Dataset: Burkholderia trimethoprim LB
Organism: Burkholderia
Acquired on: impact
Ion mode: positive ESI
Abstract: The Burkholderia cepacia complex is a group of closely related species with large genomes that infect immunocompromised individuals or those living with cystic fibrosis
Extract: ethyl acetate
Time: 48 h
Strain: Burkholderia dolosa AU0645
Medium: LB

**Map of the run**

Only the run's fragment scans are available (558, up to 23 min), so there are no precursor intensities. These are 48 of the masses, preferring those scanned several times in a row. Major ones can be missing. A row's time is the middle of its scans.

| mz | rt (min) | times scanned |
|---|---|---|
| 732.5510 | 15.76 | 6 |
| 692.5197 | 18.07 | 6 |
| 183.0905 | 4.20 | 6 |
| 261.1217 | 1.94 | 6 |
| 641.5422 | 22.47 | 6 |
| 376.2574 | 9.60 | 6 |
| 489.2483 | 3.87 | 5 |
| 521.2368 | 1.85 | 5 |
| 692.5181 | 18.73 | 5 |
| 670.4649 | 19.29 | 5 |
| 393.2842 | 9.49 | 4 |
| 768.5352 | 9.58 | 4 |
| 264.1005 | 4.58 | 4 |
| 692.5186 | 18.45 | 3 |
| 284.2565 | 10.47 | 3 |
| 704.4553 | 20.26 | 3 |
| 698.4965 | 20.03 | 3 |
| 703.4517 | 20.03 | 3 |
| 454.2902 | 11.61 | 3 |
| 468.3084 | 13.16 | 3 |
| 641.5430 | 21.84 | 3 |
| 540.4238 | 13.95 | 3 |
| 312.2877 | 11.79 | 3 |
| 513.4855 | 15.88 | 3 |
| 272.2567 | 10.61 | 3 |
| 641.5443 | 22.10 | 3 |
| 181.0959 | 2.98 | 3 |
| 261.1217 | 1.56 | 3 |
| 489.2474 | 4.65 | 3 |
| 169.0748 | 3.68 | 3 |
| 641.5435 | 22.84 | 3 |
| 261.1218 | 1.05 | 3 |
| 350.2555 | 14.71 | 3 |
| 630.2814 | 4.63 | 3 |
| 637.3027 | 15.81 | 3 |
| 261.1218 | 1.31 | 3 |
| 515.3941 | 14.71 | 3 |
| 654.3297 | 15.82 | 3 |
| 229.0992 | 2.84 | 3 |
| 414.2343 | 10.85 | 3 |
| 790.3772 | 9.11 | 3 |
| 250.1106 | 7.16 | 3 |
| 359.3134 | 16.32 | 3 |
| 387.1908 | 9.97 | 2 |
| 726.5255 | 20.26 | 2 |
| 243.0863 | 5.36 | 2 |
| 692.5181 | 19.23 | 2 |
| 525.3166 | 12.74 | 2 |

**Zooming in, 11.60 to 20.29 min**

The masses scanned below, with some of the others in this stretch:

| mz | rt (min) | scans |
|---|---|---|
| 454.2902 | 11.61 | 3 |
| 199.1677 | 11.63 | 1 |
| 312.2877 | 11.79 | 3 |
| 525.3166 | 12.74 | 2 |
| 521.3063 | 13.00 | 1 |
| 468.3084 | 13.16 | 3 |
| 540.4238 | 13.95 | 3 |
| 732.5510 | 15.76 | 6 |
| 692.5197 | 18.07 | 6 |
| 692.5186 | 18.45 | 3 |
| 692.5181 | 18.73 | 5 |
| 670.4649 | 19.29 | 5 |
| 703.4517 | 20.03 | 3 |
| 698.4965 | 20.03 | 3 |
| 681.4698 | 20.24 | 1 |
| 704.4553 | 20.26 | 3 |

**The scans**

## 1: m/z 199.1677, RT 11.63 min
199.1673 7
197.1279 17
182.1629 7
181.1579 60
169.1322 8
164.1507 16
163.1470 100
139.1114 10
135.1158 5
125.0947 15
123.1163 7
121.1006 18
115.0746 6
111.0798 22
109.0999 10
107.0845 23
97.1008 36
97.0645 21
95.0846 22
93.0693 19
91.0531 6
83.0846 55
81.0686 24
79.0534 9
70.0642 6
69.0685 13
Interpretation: Precursor loses H2O to 181.1579, 2 H2O to 163.1470. Likely 5-Dodecanolide, CCCCCCCC1CCCC(=O)O1 (C12H22O2, [M+H]+). (p = 0.71). Class: Lactones.
Ranked candidates for C12H22O2 [M+H]+:
  0.71 5-Dodecanolide, CCCCCCCC1CCCC(=O)O1
  0.05 gamma-Dodecalactone, CCCCCCCCC1CCC(=O)O1
  0.05 7-Hexyloxepan-2-one, CCCCCCC1CCCCC(=O)O1
  0.19 something else

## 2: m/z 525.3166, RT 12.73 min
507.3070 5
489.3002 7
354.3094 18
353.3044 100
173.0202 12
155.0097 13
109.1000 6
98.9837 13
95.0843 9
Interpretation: Likely formula C25H49O9P ([M+H]+, ion C25H50O9P+). (p = 0.97) Class: Glycerophospholipids.

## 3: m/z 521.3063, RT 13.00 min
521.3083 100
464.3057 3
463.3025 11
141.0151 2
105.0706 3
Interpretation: Best ion formula, uncertain: C27H46NaO8+. This scan alone may not settle the call. (p = 0.75).
Ranked candidates for C27H46O8 [M+Na]+:
  0.17 CCCCCCCCCc1ccc(OCCOCCOCCOCCOCCOCC(=O)O)cc1
  0.03 CCC(C)CCC(CC)c1ccc(OCCOCCOCCOCCOCCOCC(=O)O)cc1
  0.80 something else

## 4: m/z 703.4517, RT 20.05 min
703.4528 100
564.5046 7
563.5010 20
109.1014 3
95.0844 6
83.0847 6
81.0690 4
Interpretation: Best ion formula, uncertain: C42H64NaO7+. This ion alone may not settle the call.

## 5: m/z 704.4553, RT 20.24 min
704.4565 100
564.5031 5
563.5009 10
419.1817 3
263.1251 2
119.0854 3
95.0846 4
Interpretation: Best ion formula, uncertain: C42H64NaO7+. What was isolated is the M+1 isotope of that ion.

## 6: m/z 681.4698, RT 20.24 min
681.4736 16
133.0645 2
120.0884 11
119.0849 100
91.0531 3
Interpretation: Best ion formula, uncertain: C42H65O7+. This ion alone may not settle the call. (p = 0.60)

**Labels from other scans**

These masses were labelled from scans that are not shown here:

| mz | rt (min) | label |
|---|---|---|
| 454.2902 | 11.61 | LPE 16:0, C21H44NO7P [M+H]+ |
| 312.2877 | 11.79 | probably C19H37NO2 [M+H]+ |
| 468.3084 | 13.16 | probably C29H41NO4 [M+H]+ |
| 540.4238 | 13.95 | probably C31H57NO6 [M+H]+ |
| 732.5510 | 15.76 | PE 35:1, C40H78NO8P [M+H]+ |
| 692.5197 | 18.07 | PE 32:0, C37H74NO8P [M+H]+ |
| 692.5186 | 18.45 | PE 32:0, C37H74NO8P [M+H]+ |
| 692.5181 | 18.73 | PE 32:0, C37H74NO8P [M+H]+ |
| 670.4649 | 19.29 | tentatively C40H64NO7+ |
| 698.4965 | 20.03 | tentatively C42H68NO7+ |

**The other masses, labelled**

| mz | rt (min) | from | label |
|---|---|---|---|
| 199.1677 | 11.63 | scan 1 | likely 5-Dodecanolide, C12H22O2 [M+H]+ |
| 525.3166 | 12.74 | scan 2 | probably C25H49O9P [M+H]+ |
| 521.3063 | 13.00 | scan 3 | tentatively C27H46NaO8+ |
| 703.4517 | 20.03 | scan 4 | tentatively C42H64NaO7+ |
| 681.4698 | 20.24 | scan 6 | tentatively C42H65O7+ |
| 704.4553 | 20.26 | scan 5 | perhaps an isotope peak of C42H64NaO7+ |